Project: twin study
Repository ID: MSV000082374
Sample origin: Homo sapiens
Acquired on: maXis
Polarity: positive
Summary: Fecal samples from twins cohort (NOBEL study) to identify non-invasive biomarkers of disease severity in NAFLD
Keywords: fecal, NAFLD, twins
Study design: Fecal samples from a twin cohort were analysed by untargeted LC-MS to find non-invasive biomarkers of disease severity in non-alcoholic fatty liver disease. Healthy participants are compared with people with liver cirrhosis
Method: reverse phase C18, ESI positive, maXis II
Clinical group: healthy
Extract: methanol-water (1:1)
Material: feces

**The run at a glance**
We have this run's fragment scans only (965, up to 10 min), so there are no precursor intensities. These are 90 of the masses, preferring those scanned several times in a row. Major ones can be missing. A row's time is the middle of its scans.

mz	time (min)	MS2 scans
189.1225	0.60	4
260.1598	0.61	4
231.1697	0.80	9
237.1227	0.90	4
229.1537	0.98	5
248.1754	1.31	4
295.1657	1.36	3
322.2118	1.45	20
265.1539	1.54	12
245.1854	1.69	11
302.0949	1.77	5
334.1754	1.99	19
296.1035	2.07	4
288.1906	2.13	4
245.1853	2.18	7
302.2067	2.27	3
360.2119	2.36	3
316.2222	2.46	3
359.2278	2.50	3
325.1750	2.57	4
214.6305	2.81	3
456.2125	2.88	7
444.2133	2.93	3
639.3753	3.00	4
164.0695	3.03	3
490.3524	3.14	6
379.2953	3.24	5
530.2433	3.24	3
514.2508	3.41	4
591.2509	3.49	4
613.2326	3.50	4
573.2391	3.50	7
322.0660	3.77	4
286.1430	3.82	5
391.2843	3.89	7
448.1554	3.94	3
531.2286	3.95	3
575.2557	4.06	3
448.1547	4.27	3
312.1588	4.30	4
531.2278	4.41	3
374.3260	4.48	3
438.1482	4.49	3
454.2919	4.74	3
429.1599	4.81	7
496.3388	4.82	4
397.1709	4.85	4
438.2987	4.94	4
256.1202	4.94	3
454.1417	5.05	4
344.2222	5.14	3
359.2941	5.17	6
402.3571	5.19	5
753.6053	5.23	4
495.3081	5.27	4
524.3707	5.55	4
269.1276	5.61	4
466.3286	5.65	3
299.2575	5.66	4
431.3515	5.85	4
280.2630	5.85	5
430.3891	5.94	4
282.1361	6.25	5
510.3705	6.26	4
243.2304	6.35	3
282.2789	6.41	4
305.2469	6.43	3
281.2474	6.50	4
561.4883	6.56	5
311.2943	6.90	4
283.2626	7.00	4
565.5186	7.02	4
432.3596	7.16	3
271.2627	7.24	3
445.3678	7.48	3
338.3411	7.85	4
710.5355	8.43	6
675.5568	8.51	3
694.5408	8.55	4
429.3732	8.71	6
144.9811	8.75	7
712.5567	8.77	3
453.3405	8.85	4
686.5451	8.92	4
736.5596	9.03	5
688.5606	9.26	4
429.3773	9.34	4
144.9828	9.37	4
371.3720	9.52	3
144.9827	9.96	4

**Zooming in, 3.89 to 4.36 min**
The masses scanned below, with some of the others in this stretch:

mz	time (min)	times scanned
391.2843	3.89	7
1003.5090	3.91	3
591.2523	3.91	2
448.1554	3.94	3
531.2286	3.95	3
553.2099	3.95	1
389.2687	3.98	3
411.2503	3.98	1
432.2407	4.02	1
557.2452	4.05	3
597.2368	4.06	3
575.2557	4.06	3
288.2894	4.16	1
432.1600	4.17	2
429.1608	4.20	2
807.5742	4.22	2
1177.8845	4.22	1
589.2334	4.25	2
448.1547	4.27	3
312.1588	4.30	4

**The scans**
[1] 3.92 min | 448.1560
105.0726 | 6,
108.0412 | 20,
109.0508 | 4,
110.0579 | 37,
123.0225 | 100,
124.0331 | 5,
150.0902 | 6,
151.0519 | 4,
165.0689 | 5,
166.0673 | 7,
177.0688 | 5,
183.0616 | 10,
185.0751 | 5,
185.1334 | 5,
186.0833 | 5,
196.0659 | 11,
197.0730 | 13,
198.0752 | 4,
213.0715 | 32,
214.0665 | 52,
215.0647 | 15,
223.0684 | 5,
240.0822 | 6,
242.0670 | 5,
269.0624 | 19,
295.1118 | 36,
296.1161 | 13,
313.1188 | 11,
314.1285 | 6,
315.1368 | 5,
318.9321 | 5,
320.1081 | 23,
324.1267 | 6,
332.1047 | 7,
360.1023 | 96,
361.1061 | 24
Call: Best ion formula, uncertain: C26H23FNO5+. Confidence 0.50.
Peak formulas, by exact mass: 150.0902 = C9H12NO+; 185.0751 = C13H10F+; 196.0659 = C14H9F+•; 295.1118 = C19H16FO2+; 313.1188 = C22H17O2+; 360.1023 = C22H15FNO3+

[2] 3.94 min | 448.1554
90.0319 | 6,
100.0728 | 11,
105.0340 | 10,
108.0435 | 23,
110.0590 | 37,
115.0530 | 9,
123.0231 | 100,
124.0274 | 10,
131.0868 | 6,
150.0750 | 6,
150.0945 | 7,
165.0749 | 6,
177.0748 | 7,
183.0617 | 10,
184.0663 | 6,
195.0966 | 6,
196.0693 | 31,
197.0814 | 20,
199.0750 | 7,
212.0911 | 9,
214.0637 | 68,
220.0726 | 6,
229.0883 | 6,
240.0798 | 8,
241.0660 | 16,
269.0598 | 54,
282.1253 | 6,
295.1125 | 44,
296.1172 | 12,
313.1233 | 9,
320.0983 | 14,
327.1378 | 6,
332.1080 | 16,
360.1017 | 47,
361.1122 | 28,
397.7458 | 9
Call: Best ion formula, uncertain: C26H23FNO5+. Confidence 0.50.
Peak formulas, by exact mass: 105.0340 = C4H6FO2+; 108.0435 = C6H6NO+; 110.0590 = C6H8NO+; 115.0530 = C9H7+; 123.0231 = C7H4FO+; 150.0750 = C5H12NO4+; 165.0749 = C6H13O5+; 177.0748 = C7H13O5+; 269.0598 = C16H10FO3+; 295.1125 = C19H16FO2+; 320.0983 = C24H13F+•; 327.1378 = C20H20FO3+; 360.1017 = C22H15FNO3+

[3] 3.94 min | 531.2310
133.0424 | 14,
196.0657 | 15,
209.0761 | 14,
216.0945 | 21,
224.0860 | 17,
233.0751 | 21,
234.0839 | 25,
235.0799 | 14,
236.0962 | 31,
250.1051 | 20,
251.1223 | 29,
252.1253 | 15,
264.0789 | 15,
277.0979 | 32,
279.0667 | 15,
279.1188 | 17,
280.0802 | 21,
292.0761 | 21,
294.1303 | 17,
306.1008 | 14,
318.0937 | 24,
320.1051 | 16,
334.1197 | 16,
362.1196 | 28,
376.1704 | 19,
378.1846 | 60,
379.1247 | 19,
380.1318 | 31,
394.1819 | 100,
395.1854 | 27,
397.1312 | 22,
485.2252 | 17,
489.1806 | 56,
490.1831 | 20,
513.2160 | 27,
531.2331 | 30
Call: Mass differences fit H2O to 513.2160, C3H6 to 489.1806, CH2O2 to 485.2252.

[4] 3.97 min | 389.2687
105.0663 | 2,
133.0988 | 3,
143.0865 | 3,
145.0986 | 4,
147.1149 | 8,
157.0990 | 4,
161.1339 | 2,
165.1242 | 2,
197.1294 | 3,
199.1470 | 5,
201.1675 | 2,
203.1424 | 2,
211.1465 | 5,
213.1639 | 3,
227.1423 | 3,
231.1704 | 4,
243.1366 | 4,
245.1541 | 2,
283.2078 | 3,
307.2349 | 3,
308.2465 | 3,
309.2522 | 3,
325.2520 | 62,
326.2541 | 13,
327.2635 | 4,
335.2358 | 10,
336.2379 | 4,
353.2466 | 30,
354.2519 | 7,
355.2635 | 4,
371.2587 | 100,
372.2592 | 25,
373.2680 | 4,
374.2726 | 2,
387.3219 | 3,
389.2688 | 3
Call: Composition C24H37O4+; not identified further. This scan alone may not settle the call.

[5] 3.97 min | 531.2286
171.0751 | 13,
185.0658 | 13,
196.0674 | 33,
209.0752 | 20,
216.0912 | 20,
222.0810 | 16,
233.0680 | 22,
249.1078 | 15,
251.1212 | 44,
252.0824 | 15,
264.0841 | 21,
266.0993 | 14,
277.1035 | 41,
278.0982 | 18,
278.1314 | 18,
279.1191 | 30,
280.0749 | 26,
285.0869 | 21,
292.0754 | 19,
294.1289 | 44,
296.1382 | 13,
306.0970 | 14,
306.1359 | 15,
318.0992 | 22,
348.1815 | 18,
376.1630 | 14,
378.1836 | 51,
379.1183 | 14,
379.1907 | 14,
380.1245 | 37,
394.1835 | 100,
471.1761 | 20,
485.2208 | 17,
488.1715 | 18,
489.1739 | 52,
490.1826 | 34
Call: Mass differences fit CH2O2 to 485.2208.

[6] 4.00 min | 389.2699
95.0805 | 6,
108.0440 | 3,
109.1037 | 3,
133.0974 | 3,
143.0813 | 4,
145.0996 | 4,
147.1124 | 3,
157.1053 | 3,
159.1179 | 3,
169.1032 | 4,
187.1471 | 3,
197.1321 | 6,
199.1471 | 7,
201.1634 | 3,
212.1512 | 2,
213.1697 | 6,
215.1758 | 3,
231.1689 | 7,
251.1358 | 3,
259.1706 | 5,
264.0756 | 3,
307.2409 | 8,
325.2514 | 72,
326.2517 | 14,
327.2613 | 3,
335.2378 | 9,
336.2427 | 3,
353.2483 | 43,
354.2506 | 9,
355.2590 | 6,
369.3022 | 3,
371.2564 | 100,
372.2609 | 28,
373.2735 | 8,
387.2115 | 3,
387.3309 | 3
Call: Tentatively 3,12-Diketocholanic acid, CC(CCC(=O)O)C1CCC2C3CCC4CC(=O)CCC4(C)C3CC(=O)C12C or a related isomer (C24H36O4, [M+H]+). Confidence 0.50. Likely class: Steroids and steroid derivatives.
Ranked candidates for C24H36O4 [M+H]+: 0.32 3,12-Diketocholanic acid, CC(CCC(=O)O)C1CCC2C3CCC4CC(=O)CCC4(C)C3CC(=O)C12C; 0.05 7,12-Dioxo-5beta-cholan-24-oic acid, CC(CCC(=O)O)C1CCC2C3C(=O)CC4CCCCC4(C)C3CC(=O)C12C; 0.63 other
Peak formulas, by exact mass: 197.1321 = C15H17+; 199.1471 = C15H19+; 307.2409 = C23H31+; 325.2514 = C23H33O+; 371.2564 = C24H35O3+

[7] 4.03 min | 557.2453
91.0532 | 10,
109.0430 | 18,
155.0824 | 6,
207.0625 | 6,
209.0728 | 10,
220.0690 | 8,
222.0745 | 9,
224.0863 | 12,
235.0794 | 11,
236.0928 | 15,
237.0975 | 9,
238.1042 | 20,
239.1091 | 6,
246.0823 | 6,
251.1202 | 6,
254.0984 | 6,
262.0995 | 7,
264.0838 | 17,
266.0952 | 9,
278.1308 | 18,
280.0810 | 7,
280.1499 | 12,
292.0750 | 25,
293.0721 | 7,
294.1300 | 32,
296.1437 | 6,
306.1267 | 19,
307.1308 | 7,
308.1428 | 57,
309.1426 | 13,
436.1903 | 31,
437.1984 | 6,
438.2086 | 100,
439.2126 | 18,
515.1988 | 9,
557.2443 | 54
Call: Likely formula C33H33FN2O5 ([M+H]+, ion C33H34FN2O5+). Confidence 0.81.
Ranked candidates for C33H33FN2O5 [M+H]+: 0.20 CC(C)C1(C(=O)Nc2ccccc2)C(=O)N(CCC2CC(O)CC(=O)O2)C(c2ccc(F)cc2)=C1c1ccccc1; 0.06 CC(C)c1c(OC(=O)Nc2ccccc2)c(-c2ccccc2)c(-c2ccc(F)cc2)n1CCC1CC(O)CC(=O)O1; 0.74 other
Peak formulas, by exact mass: 91.0532 = C7H7+; 109.0430 = C7H6F+; 155.0824 = C4H12FN2O3+; 207.0625 = C11H11O4+; 224.0863 = C15H11FN+; 238.1042 = C12H16NO4+; 251.1202 = C18H16F+; 262.0995 = C18H13FN+; 264.0838 = C13H14NO5+; 278.1308 = C19H17FN+; 294.1300 = C15H20NO5+; 296.1437 = C19H19FNO+; 309.1426 = C15H21N2O5+; 557.2443 = precursor

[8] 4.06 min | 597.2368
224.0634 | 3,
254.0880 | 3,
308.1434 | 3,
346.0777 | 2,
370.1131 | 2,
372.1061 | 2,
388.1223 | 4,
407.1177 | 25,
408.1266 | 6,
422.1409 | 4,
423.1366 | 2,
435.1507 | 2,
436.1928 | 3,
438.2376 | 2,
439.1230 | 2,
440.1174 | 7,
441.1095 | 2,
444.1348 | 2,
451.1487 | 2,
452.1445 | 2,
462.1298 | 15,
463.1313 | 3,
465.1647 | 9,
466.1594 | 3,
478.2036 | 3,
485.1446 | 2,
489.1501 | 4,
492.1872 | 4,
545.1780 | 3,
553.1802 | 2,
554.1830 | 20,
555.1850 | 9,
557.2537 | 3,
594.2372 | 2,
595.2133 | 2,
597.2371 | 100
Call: Likely formula C33H35FN2O6 ([M+Na]+, ion C33H35FN2NaO6+). Another ion of the same compound would help confirm this. Confidence 0.88.
Peak formulas, by exact mass: 388.1223 = C26H18FNaO+•; 407.1177 = C20H20N2NaO6+; 440.1174 = C25H21NaO6+•; 444.1348 = C30H19FNO2+; 597.2371 = precursor

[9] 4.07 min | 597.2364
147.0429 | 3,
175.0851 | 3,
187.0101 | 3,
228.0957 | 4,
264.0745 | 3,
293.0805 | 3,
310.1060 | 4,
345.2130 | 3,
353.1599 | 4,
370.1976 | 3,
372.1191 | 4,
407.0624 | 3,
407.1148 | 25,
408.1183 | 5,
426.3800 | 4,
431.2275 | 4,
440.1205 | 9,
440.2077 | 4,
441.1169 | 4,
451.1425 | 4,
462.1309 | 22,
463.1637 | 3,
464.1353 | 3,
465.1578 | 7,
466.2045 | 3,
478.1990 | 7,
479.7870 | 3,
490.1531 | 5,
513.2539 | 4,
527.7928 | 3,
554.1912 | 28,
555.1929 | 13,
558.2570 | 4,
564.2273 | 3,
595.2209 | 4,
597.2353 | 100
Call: Likely formula C33H35FN2O6 ([M+Na]+, ion C33H35FN2NaO6+). Another ion of the same compound would help confirm this. Confidence 0.88.
Peak formulas, by exact mass: 147.0429 = C9H7O2+; 407.1148 = C24H17FN2NaO2+; 441.1169 = C24H19FN2NaO4+; 513.2539 = C32H34FN2O3+; 554.1912 = C31H30FNNaO6+; 597.2353 = precursor

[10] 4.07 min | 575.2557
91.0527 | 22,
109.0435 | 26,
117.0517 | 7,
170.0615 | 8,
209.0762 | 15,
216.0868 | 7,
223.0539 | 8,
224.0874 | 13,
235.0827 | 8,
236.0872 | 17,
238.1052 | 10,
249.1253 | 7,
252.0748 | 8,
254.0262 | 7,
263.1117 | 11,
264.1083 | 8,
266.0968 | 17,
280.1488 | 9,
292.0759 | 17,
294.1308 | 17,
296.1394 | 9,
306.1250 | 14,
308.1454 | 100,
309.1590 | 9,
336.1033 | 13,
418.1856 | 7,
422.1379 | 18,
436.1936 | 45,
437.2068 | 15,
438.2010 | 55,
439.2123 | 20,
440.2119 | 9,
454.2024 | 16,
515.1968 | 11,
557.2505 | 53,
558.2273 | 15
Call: Elutes with scan 8, and together they fit one molecule, C33H35FN2O6, as [M+Na]+ there and [M+H]+ here. That would make the ion C33H36FN2O6+.
Ranked candidates for C33H35FN2O6 [M+H]+: 0.48 CC(C)C1(C(=O)Nc2ccccc2)C(=O)N(CCC(O)CC(O)CC(=O)O)C(c2ccc(F)cc2)=C1c1ccccc1; 0.52 other
Peak formulas, by exact mass: 91.0527 = C7H7+; 109.0435 = C7H6F+; 209.0762 = C6H13N2O6+; 216.0868 = C6H15FNO6+; 238.1052 = C12H16NO4+; 263.1117 = C14H17NO4+•; 266.0968 = C17H13FNO+; 280.1488 = C19H19FN+; 292.0759 = C18H11FNO2+; 308.1454 = C16H22NO5+; 336.1033 = C23H13FN2+•; 422.1379 = C24H21FNO5+; 515.1968 = C30H28FN2O5+; 558.2273 = C33H33FNO6+

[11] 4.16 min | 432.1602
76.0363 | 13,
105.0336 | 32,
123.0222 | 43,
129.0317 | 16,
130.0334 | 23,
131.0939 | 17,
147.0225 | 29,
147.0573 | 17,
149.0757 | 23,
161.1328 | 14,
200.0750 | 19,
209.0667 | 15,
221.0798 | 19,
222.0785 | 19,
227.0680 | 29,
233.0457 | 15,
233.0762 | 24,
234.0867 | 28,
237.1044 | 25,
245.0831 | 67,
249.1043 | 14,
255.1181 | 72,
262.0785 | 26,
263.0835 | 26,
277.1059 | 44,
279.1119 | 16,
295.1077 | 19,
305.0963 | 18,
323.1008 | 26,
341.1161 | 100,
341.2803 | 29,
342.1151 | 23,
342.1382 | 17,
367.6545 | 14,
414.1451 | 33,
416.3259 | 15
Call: Likely formula C26H22FNO4 ([M+H]+, ion C26H23FNO4+). This scan alone may not settle the call. Confidence 0.72.
Peak formulas, by exact mass: 129.0317 = C9H5O+; 149.0757 = C10H10F+; 209.0667 = C10H11NO4+•; 221.0798 = C12H13O4+; 227.0680 = C14H11O3+; 234.0867 = C13H14O4+•; 237.1044 = C17H14F+; 249.1043 = C18H14F+; 262.0785 = C18H11FO+•; 295.1077 = C22H15O+; 305.0963 = C20H14FO2+; 342.1382 = C24H19FO+•; 414.1451 = C26H21FNO3+

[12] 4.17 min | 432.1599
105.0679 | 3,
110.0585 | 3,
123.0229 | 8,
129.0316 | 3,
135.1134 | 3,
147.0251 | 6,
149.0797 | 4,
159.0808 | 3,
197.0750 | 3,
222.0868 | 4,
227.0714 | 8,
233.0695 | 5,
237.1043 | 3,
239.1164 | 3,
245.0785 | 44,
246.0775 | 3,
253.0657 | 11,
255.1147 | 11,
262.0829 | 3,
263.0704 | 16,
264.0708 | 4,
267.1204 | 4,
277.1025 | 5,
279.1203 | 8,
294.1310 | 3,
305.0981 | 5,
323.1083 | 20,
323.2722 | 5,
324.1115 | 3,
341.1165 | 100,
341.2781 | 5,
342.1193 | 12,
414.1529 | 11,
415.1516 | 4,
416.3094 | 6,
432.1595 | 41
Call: Likely formula C26H22FNO4 ([M+H]+, ion C26H23FNO4+). Confidence 0.73.
Peak formulas, by exact mass: 245.0785 = C14H13O4+; 263.0704 = C14H12FO4+; 323.1083 = C23H14FN+•; 432.1595 = precursor

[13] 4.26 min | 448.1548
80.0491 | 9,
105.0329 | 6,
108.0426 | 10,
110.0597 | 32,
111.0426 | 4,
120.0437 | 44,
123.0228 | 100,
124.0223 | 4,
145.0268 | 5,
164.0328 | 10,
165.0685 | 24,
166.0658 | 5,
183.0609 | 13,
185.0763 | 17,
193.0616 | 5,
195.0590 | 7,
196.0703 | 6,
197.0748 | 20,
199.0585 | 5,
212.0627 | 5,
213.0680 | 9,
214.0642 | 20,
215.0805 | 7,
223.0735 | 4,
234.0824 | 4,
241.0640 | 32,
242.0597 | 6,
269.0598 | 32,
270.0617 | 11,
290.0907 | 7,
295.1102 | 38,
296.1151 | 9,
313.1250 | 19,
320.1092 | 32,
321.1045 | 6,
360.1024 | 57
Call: Best ion formula, uncertain: C26H23FNO5+. Confidence 0.72.
Peak formulas, by exact mass: 108.0426 = C6H6NO+; 111.0426 = C6H7O2+; 145.0268 = C9H5O2+; 164.0328 = C8H6NO3+; 165.0685 = C13H9+; 166.0658 = C9H9FNO+; 195.0590 = C14H8F+; 197.0748 = C14H10F+; 199.0585 = C9H11O5+; 213.0680 = C17H9+; 269.0598 = C16H10FO3+; 313.1250 = C22H16FN+•; 321.1045 = C24H14F+; 360.1024 = C22H15FNO3+

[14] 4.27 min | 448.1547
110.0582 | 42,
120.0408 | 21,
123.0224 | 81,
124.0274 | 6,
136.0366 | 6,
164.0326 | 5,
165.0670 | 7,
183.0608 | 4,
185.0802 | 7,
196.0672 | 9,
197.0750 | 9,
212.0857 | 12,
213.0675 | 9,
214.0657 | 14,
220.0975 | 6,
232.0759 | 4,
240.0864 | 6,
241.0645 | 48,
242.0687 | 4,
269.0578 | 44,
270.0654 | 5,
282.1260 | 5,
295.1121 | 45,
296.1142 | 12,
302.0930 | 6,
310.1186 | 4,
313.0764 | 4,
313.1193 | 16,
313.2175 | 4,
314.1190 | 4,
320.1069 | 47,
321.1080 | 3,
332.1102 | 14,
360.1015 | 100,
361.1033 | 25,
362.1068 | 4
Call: Best ion formula, uncertain: C26H23FNO5+. This scan alone may not settle the call. Confidence 0.70.
Peak formulas, by exact mass: 164.0326 = C8H6NO3+; 197.0750 = C14H10F+; 212.0857 = C14H11FN+; 213.0675 = C17H9+; 214.0657 = C13H9FNO+; 232.0759 = C13H11FNO2+; 295.1121 = C19H16FO2+; 302.0930 = C23H12N+; 320.1069 = C20H15FNO2+

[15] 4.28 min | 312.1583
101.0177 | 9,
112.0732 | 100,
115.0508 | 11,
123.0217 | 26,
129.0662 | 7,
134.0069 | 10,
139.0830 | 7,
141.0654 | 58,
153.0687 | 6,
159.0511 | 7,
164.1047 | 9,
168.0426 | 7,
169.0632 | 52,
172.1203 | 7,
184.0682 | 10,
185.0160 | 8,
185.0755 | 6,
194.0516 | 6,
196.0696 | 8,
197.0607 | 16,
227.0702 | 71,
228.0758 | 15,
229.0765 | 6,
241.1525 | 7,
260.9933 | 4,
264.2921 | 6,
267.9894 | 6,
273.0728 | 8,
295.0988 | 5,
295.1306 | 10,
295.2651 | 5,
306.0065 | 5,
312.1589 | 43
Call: Best ion formula, uncertain: C19H22NO3+.

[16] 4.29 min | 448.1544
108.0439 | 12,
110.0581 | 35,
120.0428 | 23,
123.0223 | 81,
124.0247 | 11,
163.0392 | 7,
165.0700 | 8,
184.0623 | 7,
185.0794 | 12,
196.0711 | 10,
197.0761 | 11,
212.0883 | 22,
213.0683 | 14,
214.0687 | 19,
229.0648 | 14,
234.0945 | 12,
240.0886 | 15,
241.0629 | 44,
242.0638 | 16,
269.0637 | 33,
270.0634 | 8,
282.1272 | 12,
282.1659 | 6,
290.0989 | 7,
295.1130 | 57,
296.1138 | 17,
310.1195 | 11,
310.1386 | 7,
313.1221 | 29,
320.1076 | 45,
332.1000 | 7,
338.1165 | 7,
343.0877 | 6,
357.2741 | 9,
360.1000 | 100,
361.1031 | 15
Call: Best ion formula, uncertain: C26H23FNO5+. This scan alone may not settle the call. Confidence 0.70.
Peak formulas, by exact mass: 120.0428 = C7H6NO+; 163.0392 = C6H8FO4+; 165.0700 = C10H10FO+; 214.0687 = C9H12NO5+; 229.0648 = C14H10FO2+; 290.0989 = C15H16NO5+; 313.1221 = C19H18FO3+; 320.1076 = C20H15FNO2+

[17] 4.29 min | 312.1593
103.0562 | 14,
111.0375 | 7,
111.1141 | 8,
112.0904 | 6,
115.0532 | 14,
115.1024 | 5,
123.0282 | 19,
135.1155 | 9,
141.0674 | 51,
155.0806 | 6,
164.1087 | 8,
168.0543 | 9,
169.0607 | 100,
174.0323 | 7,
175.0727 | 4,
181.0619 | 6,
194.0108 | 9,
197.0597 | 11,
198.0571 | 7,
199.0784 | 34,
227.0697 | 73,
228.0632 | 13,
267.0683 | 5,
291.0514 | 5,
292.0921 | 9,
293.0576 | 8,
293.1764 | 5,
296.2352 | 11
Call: Best ion formula, uncertain: C19H22NO3+. Much of the strong signal is not assigned to this ion.

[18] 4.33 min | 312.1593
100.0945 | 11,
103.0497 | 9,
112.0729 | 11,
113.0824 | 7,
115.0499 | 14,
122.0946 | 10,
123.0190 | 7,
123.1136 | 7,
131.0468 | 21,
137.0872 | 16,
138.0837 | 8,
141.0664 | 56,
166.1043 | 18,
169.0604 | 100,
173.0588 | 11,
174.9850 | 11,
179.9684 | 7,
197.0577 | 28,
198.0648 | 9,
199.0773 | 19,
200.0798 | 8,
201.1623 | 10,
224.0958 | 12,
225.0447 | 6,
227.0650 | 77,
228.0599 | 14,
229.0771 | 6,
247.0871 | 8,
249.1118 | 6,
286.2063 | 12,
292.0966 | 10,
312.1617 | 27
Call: Composition C19H22NO3+; not identified further. This scan alone may not settle the call. Much of the strong signal is not assigned to this ion.

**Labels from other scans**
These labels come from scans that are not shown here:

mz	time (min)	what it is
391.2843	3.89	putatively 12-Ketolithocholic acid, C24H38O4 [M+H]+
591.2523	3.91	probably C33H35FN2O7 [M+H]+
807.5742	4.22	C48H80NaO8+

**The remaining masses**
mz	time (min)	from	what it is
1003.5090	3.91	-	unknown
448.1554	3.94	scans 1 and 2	tentatively C26H23FNO5+
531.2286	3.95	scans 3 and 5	unknown
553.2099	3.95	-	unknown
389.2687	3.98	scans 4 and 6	tentatively 3,12-Diketocholanic acid or an isomer, C24H36O4 [M+H]+
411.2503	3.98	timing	probably [M+Na]+ of the molecule that gives 389.2687 (tentatively 3,12-Diketocholanic acid or an isomer)
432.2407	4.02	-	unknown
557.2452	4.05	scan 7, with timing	probably [M+H-H2O]+ of the molecule that gives 575.2557 (C33H35FN2O6)
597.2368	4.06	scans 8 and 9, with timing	probably [M+Na]+ of the molecule that gives 575.2557 (C33H35FN2O6)
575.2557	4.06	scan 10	probably C33H35FN2O6 [M+H]+
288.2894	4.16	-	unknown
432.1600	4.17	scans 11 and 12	probably C26H22FNO4 [M+H]+
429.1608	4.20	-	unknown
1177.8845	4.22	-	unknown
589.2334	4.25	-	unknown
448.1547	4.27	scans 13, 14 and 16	tentatively C26H23FNO5+
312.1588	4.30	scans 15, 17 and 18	tentatively C19H22NO3+

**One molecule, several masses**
- At 3.98 min, 2 masses probably come from one molecule, tentatively 3,12-Diketocholanic acid or an isomer (C24H36O4): 389.2687 [M+H]+ and 411.2503 [M+Na]+.
- At 4.06 min, 3 masses probably come from one molecule, C33H35FN2O6: 575.2557 [M+H]+, 597.2368 [M+Na]+ and 557.2452 [M+H-H2O]+.